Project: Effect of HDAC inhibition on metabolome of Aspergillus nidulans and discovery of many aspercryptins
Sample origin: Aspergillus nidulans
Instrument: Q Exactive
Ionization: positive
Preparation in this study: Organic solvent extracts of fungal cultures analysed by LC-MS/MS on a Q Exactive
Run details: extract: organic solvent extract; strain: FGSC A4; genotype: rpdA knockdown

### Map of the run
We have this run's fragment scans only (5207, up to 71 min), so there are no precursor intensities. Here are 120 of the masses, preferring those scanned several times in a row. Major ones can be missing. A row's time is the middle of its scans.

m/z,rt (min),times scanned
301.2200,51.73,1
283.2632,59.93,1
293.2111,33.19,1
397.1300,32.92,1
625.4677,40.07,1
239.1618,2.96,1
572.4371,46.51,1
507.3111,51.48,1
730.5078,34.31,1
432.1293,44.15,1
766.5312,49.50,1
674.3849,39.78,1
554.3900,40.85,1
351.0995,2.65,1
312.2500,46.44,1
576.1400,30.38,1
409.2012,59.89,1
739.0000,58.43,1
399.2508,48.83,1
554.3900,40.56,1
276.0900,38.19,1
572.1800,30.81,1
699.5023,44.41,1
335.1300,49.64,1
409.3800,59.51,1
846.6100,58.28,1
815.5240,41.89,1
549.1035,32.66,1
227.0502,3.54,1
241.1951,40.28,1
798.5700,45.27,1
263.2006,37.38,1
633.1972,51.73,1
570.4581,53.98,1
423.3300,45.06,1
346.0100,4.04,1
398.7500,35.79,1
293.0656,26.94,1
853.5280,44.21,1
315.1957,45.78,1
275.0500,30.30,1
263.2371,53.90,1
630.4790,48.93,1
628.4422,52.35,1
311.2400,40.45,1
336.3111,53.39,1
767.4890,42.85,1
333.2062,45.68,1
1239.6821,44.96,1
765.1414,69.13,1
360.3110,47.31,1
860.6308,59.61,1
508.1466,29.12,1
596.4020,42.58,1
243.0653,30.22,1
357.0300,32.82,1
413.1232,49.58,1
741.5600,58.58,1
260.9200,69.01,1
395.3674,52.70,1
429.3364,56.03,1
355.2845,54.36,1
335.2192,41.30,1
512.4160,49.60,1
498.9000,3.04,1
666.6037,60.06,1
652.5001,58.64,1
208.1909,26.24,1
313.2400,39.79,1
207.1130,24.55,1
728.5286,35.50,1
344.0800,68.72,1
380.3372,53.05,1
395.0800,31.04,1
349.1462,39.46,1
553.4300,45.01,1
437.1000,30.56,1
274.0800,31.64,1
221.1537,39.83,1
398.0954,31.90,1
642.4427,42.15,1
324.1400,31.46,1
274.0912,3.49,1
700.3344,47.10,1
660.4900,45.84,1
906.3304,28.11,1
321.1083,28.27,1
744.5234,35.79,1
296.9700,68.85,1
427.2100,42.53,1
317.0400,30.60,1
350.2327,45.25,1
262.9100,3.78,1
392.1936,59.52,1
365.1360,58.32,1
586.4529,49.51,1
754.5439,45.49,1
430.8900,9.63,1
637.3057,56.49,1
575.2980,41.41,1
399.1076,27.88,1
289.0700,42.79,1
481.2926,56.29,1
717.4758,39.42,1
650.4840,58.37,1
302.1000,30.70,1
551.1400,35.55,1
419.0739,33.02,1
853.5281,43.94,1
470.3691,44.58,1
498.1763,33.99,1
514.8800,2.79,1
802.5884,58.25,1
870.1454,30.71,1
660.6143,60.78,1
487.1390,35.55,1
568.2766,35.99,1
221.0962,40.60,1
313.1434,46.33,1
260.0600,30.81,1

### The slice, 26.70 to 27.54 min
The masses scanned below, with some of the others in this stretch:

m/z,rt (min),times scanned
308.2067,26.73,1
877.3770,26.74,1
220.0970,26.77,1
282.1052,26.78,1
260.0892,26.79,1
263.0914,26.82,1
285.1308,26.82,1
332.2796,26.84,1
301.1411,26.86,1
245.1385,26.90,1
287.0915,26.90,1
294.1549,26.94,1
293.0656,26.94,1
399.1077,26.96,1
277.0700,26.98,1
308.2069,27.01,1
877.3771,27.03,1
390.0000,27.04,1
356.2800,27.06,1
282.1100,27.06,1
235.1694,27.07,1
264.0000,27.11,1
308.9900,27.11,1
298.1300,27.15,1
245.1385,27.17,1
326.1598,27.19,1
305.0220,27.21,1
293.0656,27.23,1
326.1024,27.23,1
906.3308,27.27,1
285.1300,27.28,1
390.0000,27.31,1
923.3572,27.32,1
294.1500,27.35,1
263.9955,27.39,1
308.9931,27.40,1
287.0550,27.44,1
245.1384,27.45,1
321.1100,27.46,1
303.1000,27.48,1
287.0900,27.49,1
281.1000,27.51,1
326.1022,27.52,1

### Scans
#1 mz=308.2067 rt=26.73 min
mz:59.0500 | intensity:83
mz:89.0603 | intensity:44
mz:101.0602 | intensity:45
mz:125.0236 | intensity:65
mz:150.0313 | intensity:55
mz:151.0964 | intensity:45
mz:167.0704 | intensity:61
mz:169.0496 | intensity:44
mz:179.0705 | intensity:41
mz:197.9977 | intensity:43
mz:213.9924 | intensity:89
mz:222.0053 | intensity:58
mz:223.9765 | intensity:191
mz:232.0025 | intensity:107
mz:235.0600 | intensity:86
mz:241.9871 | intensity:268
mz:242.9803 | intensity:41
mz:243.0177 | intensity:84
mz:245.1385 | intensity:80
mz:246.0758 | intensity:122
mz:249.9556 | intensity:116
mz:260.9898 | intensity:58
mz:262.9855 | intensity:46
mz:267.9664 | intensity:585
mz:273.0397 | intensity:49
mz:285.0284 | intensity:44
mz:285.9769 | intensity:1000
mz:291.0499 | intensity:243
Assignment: Ion formula probably C14H30NO6+. This scan alone may not settle the call. Some main peaks are unassigned, so the spectrum may be mixed.

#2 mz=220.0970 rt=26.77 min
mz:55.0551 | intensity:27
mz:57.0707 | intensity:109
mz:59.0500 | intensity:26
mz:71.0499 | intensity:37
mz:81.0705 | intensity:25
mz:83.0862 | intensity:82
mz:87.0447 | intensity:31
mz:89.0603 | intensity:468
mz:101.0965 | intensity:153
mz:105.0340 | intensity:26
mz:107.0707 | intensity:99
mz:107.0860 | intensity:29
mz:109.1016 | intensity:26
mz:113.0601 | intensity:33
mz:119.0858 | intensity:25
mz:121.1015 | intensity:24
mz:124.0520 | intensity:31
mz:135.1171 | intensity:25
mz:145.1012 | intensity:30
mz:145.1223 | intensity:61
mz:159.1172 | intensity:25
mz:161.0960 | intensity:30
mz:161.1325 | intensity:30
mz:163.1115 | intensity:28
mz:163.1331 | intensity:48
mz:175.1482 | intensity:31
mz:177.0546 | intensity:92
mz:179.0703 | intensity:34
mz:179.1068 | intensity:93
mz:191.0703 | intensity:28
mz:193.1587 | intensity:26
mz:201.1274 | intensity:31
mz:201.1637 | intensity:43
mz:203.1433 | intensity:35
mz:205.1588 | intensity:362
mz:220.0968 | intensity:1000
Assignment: Ion formula probably C12H14NO3+.

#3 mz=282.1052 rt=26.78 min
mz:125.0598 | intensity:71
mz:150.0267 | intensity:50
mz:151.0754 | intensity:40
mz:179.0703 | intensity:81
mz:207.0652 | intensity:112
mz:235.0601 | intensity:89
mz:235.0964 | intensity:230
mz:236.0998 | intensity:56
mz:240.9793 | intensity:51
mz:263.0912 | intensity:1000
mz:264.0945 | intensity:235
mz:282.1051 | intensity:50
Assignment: Probably not a sample metabolite as such: calcium adduct ion, CaC9H24NO4S+. (p = 0.60)

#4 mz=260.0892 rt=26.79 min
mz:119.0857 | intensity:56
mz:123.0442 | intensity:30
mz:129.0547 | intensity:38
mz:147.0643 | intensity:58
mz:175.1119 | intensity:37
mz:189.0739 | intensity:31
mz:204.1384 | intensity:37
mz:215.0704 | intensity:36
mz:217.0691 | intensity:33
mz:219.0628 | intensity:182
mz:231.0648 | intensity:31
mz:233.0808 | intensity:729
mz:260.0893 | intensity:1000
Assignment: Ion formula probably C12H15NNaO4+.

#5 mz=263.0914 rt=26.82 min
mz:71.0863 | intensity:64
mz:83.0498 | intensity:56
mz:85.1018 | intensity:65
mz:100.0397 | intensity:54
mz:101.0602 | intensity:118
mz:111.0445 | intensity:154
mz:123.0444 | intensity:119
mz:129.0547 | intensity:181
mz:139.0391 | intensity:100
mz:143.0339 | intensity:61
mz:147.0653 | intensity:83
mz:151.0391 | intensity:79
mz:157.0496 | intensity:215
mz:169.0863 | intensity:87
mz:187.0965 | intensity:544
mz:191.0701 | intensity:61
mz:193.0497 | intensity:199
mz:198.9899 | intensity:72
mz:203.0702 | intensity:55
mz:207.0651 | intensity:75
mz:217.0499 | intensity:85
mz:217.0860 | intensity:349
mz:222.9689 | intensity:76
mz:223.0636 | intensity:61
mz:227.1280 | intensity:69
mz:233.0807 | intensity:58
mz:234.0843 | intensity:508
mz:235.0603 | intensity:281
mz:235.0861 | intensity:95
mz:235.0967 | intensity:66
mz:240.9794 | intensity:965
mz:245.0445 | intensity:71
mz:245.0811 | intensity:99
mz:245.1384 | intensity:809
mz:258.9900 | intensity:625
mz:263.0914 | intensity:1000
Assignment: Likely formula C14H14O5 ([M+H]+, ion C14H15O5+).

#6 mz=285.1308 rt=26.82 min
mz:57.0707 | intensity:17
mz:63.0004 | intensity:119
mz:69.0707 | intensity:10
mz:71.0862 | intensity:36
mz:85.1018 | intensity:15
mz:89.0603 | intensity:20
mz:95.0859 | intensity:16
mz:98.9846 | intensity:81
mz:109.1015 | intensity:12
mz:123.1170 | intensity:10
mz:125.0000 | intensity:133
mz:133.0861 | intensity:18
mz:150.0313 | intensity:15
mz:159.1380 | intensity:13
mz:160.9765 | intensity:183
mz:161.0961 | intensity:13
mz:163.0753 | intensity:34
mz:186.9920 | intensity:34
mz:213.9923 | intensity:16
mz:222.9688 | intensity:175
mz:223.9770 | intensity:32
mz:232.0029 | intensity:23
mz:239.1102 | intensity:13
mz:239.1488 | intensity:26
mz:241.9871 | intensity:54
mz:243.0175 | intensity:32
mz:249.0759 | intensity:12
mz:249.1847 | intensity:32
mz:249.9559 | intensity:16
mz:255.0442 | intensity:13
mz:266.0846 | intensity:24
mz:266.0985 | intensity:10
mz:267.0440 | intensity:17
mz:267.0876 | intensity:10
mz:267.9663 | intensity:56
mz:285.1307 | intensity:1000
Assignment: Fragments with one fitting formula: 123.1170 C9H15+, 109.1015 C8H13+, 95.0859 C7H11+, 89.0603 C4H9O2+, 85.1018 C6H13+, 71.0862 C5H11+, 69.0707 C5H9+, 57.0707 C4H9+. No formula scored well. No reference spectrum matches.

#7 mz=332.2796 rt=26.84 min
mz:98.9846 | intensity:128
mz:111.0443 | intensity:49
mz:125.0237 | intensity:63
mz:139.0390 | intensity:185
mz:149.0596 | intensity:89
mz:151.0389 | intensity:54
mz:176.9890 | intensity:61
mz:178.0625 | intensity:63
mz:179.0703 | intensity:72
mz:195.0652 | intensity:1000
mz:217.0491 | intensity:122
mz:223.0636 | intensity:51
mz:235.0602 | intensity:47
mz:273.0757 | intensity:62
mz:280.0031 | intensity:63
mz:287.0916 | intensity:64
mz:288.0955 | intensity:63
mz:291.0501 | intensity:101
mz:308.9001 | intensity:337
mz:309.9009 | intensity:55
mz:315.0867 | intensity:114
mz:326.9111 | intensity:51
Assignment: Ion formula probably C18H38NO4+. This spectrum alone may not be enough to confirm it. Some main peaks are unassigned, so the spectrum may be mixed.

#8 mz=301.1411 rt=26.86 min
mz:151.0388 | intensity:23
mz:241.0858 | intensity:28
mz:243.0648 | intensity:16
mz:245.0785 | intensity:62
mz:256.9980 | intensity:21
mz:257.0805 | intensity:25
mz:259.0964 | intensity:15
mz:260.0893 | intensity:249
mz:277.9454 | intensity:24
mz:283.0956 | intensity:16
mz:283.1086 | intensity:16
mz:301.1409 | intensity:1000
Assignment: Likely formula C16H22O4 ([M+Na]+, ion C16H22NaO4+).

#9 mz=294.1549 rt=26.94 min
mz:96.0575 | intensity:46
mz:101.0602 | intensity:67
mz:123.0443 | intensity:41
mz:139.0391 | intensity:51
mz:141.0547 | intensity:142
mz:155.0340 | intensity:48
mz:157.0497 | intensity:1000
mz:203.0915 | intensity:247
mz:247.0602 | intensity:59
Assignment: Likely Triethyl citrate, CCOC(=O)CC(O)(CC(=O)OCC)C(=O)OCC or a close isomer (C12H20O7, [M+NH4]+). (p = 0.82). Likely class: Carboxylic acids and derivatives.
Fragment ions:
- 101.0602: C5H9O2+
- 123.0443: C7H7O2+
- 139.0391: C7H7O3+
- 141.0547: C7H9O3+
- 155.0340: C7H7O4+
- 157.0497: C7H9O4+
- 203.0915: C9H15O5+ (C3H9NO2 lost)
Candidates for C12H20O7 [M+NH4]+, with the chance of each:
- Triethyl citrate, CCOC(=O)CC(O)(CC(=O)OCC)C(=O)OCC 0.40
- not listed 0.60

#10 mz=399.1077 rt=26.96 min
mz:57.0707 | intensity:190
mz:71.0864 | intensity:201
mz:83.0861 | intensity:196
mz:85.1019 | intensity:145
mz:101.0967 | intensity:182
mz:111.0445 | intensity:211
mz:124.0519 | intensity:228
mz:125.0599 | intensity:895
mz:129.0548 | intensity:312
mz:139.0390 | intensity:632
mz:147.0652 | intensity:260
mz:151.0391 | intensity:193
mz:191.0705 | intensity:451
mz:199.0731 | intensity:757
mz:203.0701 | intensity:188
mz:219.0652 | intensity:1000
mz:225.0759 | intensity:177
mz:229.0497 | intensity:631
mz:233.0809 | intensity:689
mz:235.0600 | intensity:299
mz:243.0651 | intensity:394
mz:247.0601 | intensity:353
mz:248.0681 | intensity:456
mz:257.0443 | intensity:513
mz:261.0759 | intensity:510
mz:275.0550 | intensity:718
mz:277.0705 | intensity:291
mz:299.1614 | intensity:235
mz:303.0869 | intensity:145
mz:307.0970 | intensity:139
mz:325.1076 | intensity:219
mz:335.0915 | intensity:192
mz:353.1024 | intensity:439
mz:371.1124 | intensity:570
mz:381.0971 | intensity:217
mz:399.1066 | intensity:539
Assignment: Likely formula C21H18O8 ([M+H]+, ion C21H19O8+). (p = 0.88).
Fragment ions:
- 57.0707: C4H9+
- 71.0864: C5H11+
- 83.0861: C6H11+
- 111.0445: C6H7O2+
- 124.0519: C7H8O2+•
- 125.0599: C7H9O2+
- 129.0548: C6H9O3+
- 139.0390: C7H7O3+
- 147.0652: C6H11O4+
- 151.0391: C8H7O3+
- 191.0705: C11H11O3+
- 203.0701: C12H11O3+
- 219.0652: C12H11O4+
- 225.0759: C11H13O5+
- 229.0497: C13H9O4+
- 233.0809: C13H13O4+
- 235.0600: C12H11O5+
- 243.0651: C14H11O4+
- 247.0601: C13H11O5+
- 248.0681: C13H12O5+•
- 257.0443: C14H9O5+
- 261.0759: C14H13O5+
- 275.0550: C14H11O6+
- 277.0705: C14H13O6+
- 303.0869: C16H15O6+ (C5H4O2 lost)
- 307.0970: C19H15O4+ (C2H4O4 lost)
- 325.1076: C19H17O5+ (C2H2O3 lost)
- 335.0915: C20H15O5+ (CH2O2 + H2O lost)
- 353.1024: C20H17O6+ (CH2O2 lost)
- 371.1124: C20H19O7+ (CO lost)
- 381.0971: C21H17O7+ (H2O lost)
- 399.1066: C21H19O8+ (precursor)

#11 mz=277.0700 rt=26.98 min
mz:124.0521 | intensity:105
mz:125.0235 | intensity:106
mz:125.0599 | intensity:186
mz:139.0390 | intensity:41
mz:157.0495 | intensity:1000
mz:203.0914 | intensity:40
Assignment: Ion formula probably C14H13O6+. (p = 0.53).
Fragment ions:
- 124.0521: C7H8O2+•
- 125.0235: C6H5O3+
- 125.0599: C7H9O2+
- 139.0390: C7H7O3+
- 157.0495: C7H9O4+

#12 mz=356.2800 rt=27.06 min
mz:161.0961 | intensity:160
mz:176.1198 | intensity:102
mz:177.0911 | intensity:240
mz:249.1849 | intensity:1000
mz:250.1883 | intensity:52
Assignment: Ion formula probably C20H38NO4+. Some main peaks are unassigned, so the spectrum may be mixed.

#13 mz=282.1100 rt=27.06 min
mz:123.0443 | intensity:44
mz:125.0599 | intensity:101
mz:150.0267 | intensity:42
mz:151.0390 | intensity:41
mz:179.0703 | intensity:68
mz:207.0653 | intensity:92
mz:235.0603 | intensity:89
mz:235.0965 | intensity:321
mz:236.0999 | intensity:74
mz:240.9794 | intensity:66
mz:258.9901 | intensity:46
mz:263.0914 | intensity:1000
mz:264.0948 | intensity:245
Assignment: Tentative formulas, best first: C10H21NO6P+ 0.31. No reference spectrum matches.

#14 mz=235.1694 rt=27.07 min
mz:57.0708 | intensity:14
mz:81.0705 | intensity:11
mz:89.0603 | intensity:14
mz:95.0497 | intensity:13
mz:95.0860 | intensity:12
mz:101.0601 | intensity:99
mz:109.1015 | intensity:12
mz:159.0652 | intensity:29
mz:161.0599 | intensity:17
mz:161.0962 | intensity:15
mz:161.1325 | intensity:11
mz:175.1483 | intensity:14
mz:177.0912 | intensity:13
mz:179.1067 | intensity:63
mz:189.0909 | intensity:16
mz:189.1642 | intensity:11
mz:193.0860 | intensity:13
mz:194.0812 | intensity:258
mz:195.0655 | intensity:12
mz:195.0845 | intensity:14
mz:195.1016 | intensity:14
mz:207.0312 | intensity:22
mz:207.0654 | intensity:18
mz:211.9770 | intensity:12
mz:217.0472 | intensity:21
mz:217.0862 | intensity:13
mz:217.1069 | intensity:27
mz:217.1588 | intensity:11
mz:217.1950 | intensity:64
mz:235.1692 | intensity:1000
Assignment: Likely formula C15H22O2 ([M+H]+, ion C15H23O2+).

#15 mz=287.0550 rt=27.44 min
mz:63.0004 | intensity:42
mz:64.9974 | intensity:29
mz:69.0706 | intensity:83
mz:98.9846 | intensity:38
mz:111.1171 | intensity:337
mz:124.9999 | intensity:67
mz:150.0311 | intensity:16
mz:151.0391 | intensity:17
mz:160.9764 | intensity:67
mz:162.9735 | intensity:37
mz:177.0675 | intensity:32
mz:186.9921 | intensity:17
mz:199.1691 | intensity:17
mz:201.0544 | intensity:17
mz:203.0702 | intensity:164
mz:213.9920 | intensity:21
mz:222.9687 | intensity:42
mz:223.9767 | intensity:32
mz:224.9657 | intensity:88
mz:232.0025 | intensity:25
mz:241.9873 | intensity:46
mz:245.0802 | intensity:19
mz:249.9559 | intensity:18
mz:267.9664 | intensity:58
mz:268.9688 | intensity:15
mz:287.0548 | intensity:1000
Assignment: Reads as metal adduct ion. (p = 0.50)

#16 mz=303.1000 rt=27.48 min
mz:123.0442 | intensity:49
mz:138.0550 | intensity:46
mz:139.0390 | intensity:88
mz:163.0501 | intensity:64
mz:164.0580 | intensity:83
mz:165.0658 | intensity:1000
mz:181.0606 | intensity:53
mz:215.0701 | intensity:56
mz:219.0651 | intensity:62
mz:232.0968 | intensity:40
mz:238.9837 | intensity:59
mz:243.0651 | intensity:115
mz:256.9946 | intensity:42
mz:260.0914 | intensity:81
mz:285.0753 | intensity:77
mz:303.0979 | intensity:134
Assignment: Probably not a sample metabolite as such: calcium adduct ion, CaC12H20N2O3Na+. (p = 0.50)

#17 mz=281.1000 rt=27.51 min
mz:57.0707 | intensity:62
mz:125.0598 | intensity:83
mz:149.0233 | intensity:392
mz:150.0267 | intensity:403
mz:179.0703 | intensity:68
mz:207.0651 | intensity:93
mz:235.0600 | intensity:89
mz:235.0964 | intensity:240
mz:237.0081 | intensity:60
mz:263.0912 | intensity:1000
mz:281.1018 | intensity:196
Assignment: Ion formula probably C12H18NaO6+. This ion alone may not settle the call. (p = 0.86).
Fragment ions:
- 57.0707: C4H9+
- 125.0598: C7H9O2+
- 149.0233: C8H5O3+
- 179.0703: C10H11O3+
- 207.0651: C11H11O4+
- 263.0912: C12H16NaO5+ (H2O lost)
- 281.1018: C12H18NaO6+ (precursor)

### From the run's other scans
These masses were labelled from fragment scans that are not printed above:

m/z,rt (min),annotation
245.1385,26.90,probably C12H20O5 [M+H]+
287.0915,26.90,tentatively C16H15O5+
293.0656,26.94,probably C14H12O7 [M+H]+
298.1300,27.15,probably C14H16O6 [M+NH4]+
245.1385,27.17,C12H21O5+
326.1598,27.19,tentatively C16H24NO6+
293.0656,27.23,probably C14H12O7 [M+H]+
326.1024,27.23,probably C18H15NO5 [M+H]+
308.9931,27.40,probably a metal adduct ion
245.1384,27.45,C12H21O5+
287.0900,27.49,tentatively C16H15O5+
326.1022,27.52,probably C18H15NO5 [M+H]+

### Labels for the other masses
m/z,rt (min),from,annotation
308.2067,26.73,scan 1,tentatively C14H30NO6+ (the spectrum may be mixed)
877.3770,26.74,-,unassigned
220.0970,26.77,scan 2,tentatively C12H14NO3+
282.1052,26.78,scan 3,probably a calcium adduct ion
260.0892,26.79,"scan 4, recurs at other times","tentatively C12H15NNaO4+ (perhaps background, or a peak's tail)"
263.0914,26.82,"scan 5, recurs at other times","probably C14H14O5 [M+H]+ (perhaps background, or a peak's tail)"
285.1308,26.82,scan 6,unassigned
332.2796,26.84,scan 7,tentatively C18H38NO4+ (the spectrum may be mixed)
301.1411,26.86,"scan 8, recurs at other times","probably C16H22O4 [M+Na]+ (perhaps background, or a peak's tail)"
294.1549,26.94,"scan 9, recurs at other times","likely Triethyl citrate or an isomer, C12H20O7 [M+NH4]+, usually a lab contaminant (perhaps background, or a peak's tail)"
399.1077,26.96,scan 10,probably C21H18O8 [M+H]+
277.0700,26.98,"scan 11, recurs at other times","tentatively C14H13O6+ (perhaps background, or a peak's tail)"
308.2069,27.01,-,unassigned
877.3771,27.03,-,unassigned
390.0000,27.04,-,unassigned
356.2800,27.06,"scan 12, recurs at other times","tentatively C20H38NO4+ (the spectrum may be mixed) (perhaps background, or a peak's tail)"
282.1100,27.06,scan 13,unassigned
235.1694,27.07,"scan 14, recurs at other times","probably C15H22O2 [M+H]+ (perhaps background, or a peak's tail)"
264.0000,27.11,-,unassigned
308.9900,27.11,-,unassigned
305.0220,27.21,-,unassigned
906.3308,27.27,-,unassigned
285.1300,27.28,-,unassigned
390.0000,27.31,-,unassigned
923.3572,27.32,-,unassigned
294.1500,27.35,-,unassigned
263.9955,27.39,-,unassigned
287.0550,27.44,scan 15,probably a metal adduct ion
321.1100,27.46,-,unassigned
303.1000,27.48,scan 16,probably a calcium adduct ion
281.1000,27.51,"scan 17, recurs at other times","tentatively C12H18NaO6+ (perhaps background, or a peak's tail)"